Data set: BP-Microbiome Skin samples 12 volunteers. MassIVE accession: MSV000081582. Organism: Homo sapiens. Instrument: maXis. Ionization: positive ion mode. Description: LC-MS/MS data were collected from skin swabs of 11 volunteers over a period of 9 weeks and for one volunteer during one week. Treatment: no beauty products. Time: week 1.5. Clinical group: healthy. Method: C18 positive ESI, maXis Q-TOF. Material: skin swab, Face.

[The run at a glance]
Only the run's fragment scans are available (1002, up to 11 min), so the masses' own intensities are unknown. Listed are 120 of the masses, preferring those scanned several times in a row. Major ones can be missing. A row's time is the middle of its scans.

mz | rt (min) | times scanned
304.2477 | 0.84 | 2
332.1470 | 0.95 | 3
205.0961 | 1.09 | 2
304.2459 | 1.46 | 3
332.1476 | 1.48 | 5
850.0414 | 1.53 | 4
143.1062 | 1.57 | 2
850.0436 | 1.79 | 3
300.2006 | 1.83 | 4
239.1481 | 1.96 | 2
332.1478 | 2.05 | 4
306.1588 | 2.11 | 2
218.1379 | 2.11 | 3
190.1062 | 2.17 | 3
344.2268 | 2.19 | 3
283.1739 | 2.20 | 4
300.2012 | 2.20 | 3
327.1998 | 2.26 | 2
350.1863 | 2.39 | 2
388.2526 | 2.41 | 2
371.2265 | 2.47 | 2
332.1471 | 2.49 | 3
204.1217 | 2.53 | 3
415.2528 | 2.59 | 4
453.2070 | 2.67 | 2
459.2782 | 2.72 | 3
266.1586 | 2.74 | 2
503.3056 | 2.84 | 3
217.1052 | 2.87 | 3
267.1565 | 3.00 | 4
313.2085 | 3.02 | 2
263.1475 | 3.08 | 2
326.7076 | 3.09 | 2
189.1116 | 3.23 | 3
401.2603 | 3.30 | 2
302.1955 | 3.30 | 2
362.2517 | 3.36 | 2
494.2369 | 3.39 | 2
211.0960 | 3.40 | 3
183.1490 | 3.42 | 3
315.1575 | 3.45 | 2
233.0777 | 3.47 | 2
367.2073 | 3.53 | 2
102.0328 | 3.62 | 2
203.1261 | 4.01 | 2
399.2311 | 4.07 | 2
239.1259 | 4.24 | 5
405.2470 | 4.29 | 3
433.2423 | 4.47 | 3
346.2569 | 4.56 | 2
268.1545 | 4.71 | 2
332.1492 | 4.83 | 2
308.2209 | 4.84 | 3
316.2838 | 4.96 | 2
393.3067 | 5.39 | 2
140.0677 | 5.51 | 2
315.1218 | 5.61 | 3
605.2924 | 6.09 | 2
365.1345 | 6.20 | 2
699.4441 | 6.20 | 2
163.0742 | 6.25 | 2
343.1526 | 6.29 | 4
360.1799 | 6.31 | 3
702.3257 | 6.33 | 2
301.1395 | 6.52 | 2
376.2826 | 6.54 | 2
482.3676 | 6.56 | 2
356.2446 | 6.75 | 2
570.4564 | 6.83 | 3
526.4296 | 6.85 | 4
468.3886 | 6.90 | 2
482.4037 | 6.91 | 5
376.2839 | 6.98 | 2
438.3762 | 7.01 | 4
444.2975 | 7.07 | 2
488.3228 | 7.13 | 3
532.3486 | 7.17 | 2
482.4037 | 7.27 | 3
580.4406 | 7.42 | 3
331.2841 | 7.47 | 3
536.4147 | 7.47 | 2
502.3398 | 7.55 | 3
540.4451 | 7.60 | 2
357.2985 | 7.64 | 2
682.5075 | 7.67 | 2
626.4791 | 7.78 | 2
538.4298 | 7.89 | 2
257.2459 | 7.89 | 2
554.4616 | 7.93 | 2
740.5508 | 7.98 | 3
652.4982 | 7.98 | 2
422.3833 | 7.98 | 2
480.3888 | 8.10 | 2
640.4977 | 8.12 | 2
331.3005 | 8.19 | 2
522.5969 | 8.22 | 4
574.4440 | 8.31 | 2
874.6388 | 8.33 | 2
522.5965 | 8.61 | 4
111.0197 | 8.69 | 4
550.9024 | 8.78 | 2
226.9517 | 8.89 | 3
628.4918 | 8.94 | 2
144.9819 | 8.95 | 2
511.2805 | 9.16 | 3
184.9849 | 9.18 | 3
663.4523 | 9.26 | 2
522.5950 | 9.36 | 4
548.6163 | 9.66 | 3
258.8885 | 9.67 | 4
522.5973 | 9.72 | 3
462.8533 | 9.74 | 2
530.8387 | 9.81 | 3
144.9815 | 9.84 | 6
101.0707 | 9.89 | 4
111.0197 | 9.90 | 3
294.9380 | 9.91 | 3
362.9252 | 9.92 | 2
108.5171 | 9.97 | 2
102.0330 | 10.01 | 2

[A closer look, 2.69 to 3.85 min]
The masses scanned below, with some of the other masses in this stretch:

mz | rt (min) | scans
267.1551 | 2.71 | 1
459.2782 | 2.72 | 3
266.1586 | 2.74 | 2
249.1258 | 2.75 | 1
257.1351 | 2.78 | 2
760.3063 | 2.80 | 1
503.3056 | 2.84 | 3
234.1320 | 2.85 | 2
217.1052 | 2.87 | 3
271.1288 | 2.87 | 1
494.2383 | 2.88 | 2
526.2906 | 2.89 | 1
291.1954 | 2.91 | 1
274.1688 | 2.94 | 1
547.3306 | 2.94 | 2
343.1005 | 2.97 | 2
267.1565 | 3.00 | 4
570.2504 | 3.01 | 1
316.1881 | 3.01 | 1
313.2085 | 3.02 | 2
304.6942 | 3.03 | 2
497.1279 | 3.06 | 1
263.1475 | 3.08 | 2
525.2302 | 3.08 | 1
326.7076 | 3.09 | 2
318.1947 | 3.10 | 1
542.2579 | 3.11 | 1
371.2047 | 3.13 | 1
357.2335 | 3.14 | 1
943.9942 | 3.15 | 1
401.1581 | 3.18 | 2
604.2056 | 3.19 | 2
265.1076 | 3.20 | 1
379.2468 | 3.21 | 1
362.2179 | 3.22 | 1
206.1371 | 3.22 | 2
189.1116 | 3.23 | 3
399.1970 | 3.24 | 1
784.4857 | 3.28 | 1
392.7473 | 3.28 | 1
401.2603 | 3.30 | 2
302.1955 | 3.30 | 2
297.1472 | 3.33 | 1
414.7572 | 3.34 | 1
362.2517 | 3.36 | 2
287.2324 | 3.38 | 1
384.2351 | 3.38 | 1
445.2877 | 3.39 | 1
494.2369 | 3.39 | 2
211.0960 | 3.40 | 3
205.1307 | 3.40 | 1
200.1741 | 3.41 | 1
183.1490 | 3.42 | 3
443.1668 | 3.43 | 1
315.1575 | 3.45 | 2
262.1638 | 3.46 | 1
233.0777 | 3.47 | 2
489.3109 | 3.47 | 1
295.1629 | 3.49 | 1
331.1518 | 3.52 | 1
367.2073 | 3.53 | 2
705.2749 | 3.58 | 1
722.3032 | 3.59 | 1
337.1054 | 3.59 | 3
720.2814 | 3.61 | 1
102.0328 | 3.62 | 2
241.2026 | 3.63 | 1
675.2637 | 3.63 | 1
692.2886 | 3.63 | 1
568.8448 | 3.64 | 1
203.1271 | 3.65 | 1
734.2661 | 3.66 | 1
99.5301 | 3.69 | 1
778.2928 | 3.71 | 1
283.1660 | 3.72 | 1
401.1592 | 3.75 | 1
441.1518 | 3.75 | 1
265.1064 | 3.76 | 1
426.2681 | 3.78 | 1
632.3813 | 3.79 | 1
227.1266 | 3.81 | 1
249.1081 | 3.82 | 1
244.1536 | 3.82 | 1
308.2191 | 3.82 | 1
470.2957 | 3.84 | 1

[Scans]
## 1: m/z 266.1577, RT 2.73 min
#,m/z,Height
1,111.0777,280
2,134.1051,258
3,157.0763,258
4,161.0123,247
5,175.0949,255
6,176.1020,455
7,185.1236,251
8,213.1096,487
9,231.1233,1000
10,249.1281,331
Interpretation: Best ion formula, uncertain: C11H24NO6+. This scan alone may not settle the call. Some main peaks are unassigned, so the spectrum may be mixed.

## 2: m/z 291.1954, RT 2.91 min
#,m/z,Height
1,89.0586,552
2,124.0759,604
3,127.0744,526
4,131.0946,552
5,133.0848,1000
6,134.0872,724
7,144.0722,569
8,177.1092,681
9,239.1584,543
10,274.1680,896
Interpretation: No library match. No formula scored well. Neutral losses: NH3 to 274.1680. Small ions: 89.0586 C4H9O2+. Commonly read as 89.0586 (polyethylene glycol unit), though other structures fit.

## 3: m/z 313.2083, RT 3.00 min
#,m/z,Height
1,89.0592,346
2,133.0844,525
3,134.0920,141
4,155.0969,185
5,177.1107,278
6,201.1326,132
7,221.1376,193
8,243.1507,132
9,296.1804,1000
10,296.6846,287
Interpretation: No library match. No formula scored well. Neutral losses: NH3 to 296.1804. Small ions: 89.0592 C4H9O2+. Commonly read as 89.0592 (polyethylene glycol unit), though other structures fit.

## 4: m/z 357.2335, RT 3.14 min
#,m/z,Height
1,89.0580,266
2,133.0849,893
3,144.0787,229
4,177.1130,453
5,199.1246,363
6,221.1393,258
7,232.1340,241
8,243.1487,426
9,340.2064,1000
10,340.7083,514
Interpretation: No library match. No formula scored well. Neutral losses: NH3 to 340.2064.

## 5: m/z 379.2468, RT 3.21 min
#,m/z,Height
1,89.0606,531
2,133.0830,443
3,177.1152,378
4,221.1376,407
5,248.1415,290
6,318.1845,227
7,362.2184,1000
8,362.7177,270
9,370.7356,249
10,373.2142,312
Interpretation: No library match. No formula scored well. Neutral losses: NH3 to 362.2184. Small ions: 89.0606 C4H9O2+. Commonly read as 89.0606 (polyethylene glycol unit), though other structures fit.

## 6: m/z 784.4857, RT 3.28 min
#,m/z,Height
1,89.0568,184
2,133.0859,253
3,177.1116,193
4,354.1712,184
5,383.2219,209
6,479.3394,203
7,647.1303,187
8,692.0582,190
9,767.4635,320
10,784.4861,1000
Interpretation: Best ion formula, uncertain: C34H74NO18+. This scan alone may not settle the call.

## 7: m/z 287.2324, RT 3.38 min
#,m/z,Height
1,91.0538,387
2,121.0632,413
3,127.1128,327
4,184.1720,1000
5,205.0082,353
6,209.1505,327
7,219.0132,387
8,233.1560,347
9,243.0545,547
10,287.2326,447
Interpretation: Ion formula C15H31N2O3+; adduct and structure open. This scan alone may not settle the call. Some main peaks are unassigned, so the spectrum may be mixed.

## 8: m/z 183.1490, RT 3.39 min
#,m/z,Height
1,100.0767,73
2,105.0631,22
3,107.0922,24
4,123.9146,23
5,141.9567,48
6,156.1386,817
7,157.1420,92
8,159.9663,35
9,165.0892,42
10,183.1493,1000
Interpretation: C10H19N2O+; most likely C10H18N2O as [M+H]+. No structure assigned. This scan alone may not settle the call. (p = 0.89).
Fragment ions: 100.0767 = C5H10NO+ loss of C5H9N; 156.1386 = C9H18NO+ loss of HCN; 183.1493 = C10H19N2O+ precursor

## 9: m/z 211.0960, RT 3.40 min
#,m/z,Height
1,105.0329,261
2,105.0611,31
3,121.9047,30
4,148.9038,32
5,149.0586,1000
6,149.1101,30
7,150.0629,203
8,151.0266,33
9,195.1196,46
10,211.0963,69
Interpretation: [M+H]+ of C11H14O4; best candidate, uncertain: 2-(2-Hydroxyethoxy)ethyl benzoate, O=C(OCCOCCO)c1ccccc1. (p = 0.58). Likely class: Benzene and substituted derivatives. This scan alone may not settle the call.
Candidates for C11H14O4 [M+H]+, with the chance of each: 2-(2-Hydroxyethoxy)ethyl benzoate, O=C(OCCOCCO)c1ccccc1: 58%; not listed: 42%
Fragment ions: 105.0329 = C7H5O+ loss of C4H10O3; 149.0586 = C9H9O2+ loss of C2H6O2; 211.0963 = C11H15O4+ precursor

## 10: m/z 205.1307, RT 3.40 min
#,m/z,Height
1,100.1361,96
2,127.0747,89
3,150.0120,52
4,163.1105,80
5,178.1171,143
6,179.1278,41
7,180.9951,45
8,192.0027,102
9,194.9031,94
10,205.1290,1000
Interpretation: Comes out with scan 8, and together they fit one molecule, C10H18N2O, as [M+H]+ there and [M+Na]+ here. That would make the ion C10H18N2NaO+.

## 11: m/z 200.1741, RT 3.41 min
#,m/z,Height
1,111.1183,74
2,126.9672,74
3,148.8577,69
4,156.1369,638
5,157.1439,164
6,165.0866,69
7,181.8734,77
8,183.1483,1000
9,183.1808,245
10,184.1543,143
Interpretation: Elutes with scan 8, and together they fit one molecule, C10H18N2O, as [M+H]+ there and [M+NH4]+ here. So this ion is probably C10H22N3O+.
Fragment ions: 156.1369 = C9H18NO+ loss of CH4N2; 183.1483 = C10H19N2O+ loss of NH3

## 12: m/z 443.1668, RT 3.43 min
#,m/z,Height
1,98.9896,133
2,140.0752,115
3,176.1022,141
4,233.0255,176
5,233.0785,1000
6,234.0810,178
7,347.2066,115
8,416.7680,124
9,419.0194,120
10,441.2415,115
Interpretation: Elutes with scan 9, and together they fit one molecule, C11H14O4, as [M+H]+ there and [2M+Na]+ here. That would make the ion C22H28NaO8+.

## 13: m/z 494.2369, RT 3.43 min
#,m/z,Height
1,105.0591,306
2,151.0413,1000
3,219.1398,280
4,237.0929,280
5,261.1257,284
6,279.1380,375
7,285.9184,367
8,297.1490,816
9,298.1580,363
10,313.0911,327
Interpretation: Best ion formula, uncertain: C25H36NO9+. This scan alone may not settle the call. (p = 0.89).
Fragment ions: 219.1398 = C14H19O2+; 237.0929 = C16H13O2+; 261.1257 = C19H17O+; 297.1490 = C19H21O3+ loss of C6H15NO6; 298.1580 = C22H20N+; 313.0911 = C14H17O8+ loss of C11H19NO

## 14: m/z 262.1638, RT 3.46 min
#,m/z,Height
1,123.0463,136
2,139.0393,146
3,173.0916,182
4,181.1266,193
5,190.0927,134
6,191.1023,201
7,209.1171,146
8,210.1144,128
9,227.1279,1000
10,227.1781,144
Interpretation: Best ion formula, uncertain: C12H24NO5+.

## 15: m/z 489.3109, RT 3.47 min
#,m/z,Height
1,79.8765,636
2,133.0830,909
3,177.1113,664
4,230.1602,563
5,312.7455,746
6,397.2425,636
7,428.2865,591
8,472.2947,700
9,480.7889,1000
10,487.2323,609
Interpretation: Best ion formula, uncertain: C25H45O9+. The call may need more than this one scan. Some main peaks are unassigned, so the spectrum may be mixed.

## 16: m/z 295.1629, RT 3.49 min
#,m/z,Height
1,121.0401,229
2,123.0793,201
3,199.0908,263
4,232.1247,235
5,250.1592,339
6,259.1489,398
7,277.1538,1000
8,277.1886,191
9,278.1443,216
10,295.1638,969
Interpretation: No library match. No formula scored well. Neutral losses: H2O to 277.1538.

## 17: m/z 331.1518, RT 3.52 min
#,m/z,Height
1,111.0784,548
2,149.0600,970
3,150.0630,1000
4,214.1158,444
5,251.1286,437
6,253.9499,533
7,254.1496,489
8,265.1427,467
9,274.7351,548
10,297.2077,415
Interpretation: Best ion formula, uncertain: C19H23O5+. This scan alone may not settle the call. Some main peaks are unassigned, so the spectrum may be mixed.

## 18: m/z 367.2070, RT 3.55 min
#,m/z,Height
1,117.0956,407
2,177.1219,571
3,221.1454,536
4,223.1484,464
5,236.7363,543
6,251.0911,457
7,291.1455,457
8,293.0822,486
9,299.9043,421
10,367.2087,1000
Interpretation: Best ion formula, uncertain: C16H27N6O4+. This scan alone may not settle the call.

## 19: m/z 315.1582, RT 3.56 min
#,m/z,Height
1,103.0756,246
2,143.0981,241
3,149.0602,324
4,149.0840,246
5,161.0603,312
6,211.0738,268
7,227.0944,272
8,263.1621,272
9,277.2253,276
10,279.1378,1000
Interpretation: C19H23O4+; most likely C19H22O4 as [M+H]+. No structure assigned. Some main peaks are unassigned, so the spectrum may be mixed.

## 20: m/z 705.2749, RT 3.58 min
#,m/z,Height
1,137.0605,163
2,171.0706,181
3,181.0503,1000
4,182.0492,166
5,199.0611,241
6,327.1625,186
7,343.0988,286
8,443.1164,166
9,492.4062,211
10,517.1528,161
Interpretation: C35H45O15+; most likely C35H44O15 as [M+H]+. No structure assigned. (p = 0.91). Likely class: Lignan glycosides. This scan alone may not settle the call.
Candidates for C35H44O15 [M+H]+, with the chance of each: COc1cc(CC(CO)C(CO)Cc2ccc(OC3OC(COC(=O)c4cc(OC)c(O)c(OC)c4)C(O)C(O)C3O)c(OC)c2)ccc1O (in silico): 14%; not listed: 86%
Fragment ions: 137.0605 = C8H9O2+; 181.0503 = C9H9O4+; 199.0611 = C9H11O5+; 327.1625 = C13H27O9+; 343.0988 = C22H15O4+; 443.1164 = C19H23O12+; 517.1528 = C22H29O14+ loss of C13H16O

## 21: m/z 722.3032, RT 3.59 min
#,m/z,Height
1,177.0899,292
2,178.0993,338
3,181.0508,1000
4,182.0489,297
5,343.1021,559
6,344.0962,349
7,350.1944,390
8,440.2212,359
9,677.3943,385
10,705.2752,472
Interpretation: Comes out with scan 20, and the two masses fit one molecule, C35H44O15, as [M+H]+ there and [M+NH4]+ here. From this scan alone: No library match. Tentative formulas, best first: C35H48NO15+, score 0.26. Neutral losses: NH3 to 705.2752.

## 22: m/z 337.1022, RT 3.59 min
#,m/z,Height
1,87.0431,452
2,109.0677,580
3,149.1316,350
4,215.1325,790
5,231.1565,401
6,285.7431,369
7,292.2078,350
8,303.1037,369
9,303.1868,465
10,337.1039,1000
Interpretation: Best ion formula, uncertain: C18H18NaO5+. This ion alone may not settle the call. Some main peaks are unassigned, so the spectrum may be mixed.

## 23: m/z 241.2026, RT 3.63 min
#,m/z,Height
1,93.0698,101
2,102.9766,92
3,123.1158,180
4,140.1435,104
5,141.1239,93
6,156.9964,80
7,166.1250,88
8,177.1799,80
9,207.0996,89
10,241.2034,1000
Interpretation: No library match. No formula scored well. Small ions: 140.1435 C9H18N+.

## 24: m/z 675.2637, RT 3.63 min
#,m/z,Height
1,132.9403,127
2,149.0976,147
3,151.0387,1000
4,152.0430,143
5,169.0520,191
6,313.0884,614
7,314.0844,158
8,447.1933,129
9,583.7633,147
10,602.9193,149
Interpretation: Best ion formula, uncertain: C34H43O14+. (p = 0.57).
Candidates for C34H42O14 [M+H]+, with the chance of each: COc1cc(CC(CO)C(CO)Cc2ccc(OC3OC(COC(=O)c4ccc(O)c(OC)c4)C(O)C(O)C3O)c(OC)c2)ccc1O: 13%; not listed: 87%
Fragment ions: 151.0387 = C8H7O3+; 313.0884 = C21H13O3+; 447.1933 = C31H27O3+

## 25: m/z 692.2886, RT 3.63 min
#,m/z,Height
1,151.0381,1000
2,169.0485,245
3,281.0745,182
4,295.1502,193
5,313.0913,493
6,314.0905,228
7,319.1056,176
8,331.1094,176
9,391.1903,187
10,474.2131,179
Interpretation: C34H46NO14+; most likely C34H42O14 as [M+NH4]+. No structure assigned. This scan alone may not settle the call. (p = 0.72).
Candidates for C34H42O14 [M+NH4]+, with the chance of each: COc1cc(CC(CO)C(CO)Cc2ccc(OC3OC(COC(=O)c4ccc(O)c(OC)c4)C(O)C(O)C3O)c(OC)c2)ccc1O: 13%; not listed: 87%
Fragment ions: 151.0381 = C8H7O3+; 169.0485 = C8H9O4+; 295.1502 = C23H19+; 313.0913 = C14H17O8+; 331.1094 = C25H15O+; 391.1903 = C25H27O4+; 474.2131 = C25H32NO8+

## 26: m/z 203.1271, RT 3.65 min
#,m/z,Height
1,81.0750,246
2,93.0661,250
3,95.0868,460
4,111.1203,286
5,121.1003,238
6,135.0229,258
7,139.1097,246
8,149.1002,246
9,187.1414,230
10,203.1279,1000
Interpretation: C10H19O4+; most likely C10H18O4 as [M+H]+. No structure assigned. Some main peaks are unassigned, so the spectrum may be mixed.

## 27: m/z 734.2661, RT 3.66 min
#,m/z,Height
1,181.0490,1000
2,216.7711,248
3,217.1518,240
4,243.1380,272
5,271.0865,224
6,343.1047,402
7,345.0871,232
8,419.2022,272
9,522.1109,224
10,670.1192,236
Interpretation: Best ion formula, uncertain: C35H44NO16+. (p = 0.54).
Fragment ions: 181.0490 = C9H9O4+; 243.1380 = C16H19O2+; 419.2022 = C23H31O7+; 522.1109 = C19H24NO16+

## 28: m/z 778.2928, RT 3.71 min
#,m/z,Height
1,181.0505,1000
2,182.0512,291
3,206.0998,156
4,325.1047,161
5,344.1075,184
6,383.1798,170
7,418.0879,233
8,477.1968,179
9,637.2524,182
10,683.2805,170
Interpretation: Best ion formula, uncertain: C37H48NO17+. This scan alone may not settle the call. (p = 0.80).
Fragment ions: 181.0505 = C9H9O4+; 325.1047 = C19H17O5+; 344.1075 = C25H14NO+; 383.1798 = C30H23+; 477.1968 = C21H33O12+; 637.2524 = C31H41O14+ loss of C6H7NO3

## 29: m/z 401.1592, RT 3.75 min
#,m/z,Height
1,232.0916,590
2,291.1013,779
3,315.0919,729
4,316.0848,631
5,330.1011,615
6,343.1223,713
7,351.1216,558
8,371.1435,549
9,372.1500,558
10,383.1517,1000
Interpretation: Best ion formula, uncertain: C22H25O7+. This scan alone may not settle the call. Some main peaks are unassigned, so the spectrum may be mixed.

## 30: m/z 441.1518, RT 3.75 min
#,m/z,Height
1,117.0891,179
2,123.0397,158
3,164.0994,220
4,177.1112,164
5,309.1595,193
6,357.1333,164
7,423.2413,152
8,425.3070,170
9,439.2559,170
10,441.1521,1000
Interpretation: Best ion formula, uncertain: C22H26NaO8+. This ion alone may not settle the call.

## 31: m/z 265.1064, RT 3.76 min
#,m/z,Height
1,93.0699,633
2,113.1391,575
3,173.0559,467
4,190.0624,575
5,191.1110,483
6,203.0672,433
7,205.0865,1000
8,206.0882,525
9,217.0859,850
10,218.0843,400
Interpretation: Best ion formula, uncertain: C14H17O5+. This scan alone may not settle the call.

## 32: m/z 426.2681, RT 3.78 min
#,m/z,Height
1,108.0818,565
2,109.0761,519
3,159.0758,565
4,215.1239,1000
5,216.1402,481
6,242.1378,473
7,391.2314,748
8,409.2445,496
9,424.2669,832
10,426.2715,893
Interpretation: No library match. No formula scored well. Neutral losses: H2O + NH3 to 391.2314. Small ions: 109.0761 C6H9N2+, 108.0818 C7H10N+.

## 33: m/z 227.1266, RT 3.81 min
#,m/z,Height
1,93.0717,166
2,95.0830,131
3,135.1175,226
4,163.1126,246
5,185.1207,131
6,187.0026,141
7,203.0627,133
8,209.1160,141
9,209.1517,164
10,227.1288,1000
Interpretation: Ion formula C12H19O4+; adduct and structure open. This scan alone may not settle the call.

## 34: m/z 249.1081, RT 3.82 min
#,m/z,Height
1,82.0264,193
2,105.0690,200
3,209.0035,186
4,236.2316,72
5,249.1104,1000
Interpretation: Ion formula C12H18NaO4+; adduct and structure open. This ion alone may not settle the call.

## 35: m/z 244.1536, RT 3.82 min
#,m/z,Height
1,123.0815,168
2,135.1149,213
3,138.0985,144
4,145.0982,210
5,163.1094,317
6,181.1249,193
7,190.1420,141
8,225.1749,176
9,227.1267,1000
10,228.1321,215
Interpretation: Best ion formula, uncertain: C12H22NO4+. Some main peaks are unassigned, so the spectrum may be mixed.

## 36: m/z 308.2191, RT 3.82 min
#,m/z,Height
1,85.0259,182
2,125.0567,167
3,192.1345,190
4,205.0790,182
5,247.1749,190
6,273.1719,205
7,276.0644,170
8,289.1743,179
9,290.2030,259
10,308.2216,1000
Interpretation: Ion formula C18H30NO3+; adduct and structure open. This scan alone may not settle the call. Some main peaks are unassigned, so the spectrum may be mixed.

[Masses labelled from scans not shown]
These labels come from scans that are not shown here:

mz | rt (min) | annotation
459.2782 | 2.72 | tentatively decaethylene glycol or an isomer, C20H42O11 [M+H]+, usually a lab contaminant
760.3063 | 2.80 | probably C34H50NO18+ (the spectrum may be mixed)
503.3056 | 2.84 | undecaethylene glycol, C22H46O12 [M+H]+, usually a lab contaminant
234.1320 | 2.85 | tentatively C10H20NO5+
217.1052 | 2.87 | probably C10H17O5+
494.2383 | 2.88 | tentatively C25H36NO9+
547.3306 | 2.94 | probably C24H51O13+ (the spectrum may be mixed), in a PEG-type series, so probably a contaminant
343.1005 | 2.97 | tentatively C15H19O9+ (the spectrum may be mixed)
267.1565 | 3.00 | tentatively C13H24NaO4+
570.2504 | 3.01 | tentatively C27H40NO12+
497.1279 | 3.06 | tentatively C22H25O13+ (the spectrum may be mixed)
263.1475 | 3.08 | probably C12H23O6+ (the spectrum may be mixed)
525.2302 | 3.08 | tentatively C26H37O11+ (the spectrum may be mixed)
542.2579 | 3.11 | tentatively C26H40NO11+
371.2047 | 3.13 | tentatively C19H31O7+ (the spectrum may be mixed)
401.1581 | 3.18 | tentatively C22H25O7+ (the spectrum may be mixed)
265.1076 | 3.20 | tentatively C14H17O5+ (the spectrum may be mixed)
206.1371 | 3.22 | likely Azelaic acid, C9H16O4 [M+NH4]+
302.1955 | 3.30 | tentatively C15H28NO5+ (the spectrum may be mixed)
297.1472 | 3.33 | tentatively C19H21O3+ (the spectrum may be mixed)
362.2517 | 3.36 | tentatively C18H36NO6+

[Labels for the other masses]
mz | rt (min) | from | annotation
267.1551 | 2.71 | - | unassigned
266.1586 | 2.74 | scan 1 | tentatively C11H24NO6+ (the spectrum may be mixed)
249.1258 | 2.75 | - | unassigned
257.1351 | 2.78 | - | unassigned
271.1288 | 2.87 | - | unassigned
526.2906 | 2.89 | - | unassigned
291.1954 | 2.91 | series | likely a PEG-type polymer or detergent, in a series with steps of C2H4O
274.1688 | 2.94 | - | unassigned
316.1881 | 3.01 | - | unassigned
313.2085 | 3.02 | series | likely a PEG-type polymer or detergent, in a series with steps of C2H4O
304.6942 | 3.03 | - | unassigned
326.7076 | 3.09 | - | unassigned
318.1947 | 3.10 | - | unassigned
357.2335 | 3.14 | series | likely a PEG-type polymer or detergent, in a series with steps of C2H4O
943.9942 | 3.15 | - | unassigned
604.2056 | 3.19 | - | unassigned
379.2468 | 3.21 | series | likely a PEG-type polymer or detergent, in a series with steps of C2H4O
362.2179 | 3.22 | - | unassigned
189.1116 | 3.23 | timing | probably [M+H]+ of the molecule that gives 206.1371 (likely Azelaic acid)
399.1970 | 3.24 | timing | probably [2M+Na]+ of the molecule that gives 206.1371 (likely Azelaic acid)
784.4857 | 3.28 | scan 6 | tentatively C34H74NO18+
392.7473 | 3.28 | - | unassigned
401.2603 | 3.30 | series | likely a PEG-type polymer or detergent, in a series with steps of C2H4O
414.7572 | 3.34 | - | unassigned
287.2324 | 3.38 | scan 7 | probably C15H31N2O3+ (the spectrum may be mixed)
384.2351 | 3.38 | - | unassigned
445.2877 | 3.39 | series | likely a PEG-type polymer or detergent, in a series with steps of C2H4O
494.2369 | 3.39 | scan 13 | tentatively C25H36NO9+
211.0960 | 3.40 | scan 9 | tentatively 2-(2-Hydroxyethoxy)ethyl benzoate, C11H14O4 [M+H]+, usually a lab contaminant
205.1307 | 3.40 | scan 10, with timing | probably [M+Na]+ of the molecule that gives 183.1490 (C10H18N2O)
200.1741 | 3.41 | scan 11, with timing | probably [M+NH4]+ of the molecule that gives 183.1490 (C10H18N2O)
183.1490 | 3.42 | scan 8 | probably C10H18N2O [M+H]+
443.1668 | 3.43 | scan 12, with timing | probably [2M+Na]+ of the molecule that gives 211.0960 (tentatively 2-(2-Hydroxyethoxy)ethyl benzoate), usually a lab contaminant
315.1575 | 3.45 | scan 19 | probably C19H22O4 [M+H]+ (the spectrum may be mixed)
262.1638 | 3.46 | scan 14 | tentatively C12H24NO5+
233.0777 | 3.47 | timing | probably [M+Na]+ of the molecule that gives 211.0960 (tentatively 2-(2-Hydroxyethoxy)ethyl benzoate), usually a lab contaminant
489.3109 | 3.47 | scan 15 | tentatively C25H45O9+ (the spectrum may be mixed), in a PEG-type series, so probably a contaminant
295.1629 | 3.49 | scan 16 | unassigned
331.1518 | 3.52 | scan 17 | tentatively C19H23O5+ (the spectrum may be mixed)
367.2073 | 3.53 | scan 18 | tentatively C16H27N6O4+
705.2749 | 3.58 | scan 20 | probably C35H44O15 [M+H]+
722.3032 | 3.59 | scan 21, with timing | probably [M+NH4]+ of the molecule that gives 705.2749 (C35H44O15)
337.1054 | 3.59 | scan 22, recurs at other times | tentatively C18H18NaO5+ (the spectrum may be mixed) (perhaps background, or a peak's tail)
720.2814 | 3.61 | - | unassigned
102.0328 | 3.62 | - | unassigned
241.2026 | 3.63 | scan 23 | unassigned
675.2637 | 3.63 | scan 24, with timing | probably [M+H]+ of the molecule that gives 692.2886 (C34H42O14)
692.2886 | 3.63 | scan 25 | probably C34H42O14 [M+NH4]+
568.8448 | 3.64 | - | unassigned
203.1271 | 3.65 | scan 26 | probably C10H18O4 [M+H]+ (the spectrum may be mixed)
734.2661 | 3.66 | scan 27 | tentatively C35H44NO16+
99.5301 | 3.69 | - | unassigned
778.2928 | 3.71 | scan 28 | tentatively C37H48NO17+
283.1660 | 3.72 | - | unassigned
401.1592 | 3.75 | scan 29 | tentatively C22H25O7+ (the spectrum may be mixed)
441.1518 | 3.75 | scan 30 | tentatively C22H26NaO8+
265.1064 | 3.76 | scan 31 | tentatively C14H17O5+
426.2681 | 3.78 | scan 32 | unassigned
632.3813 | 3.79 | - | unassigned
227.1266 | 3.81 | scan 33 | probably C12H19O4+
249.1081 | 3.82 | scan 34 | probably C12H18NaO4+
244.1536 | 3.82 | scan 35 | tentatively C12H22NO4+ (the spectrum may be mixed)
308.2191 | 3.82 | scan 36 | probably C18H30NO3+ (the spectrum may be mixed)
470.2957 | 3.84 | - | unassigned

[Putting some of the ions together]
- At 3.22 min, 3 masses probably come from one molecule, likely Azelaic acid (C9H16O4): 206.1371 [M+NH4]+, 189.1116 [M+H]+ and 399.1970 [2M+Na]+.
- At 3.40 min, 3 masses probably come from one molecule, tentatively 2-(2-Hydroxyethoxy)ethyl benzoate (C11H14O4), usually a lab contaminant: 211.0960 [M+H]+, 233.0777 [M+Na]+ and 443.1668 [2M+Na]+.
- At 3.42 min, 3 masses probably come from one molecule, C10H18N2O: 183.1490 [M+H]+, 205.1307 [M+Na]+ and 200.1741 [M+NH4]+.
- At 3.58 min, 2 masses probably come from one molecule, C35H44O15: 705.2749 [M+H]+ and 722.3032 [M+NH4]+.
- At 3.63 min, 2 masses probably come from one molecule, C34H42O14: 692.2886 [M+NH4]+ and 675.2637 [M+H]+.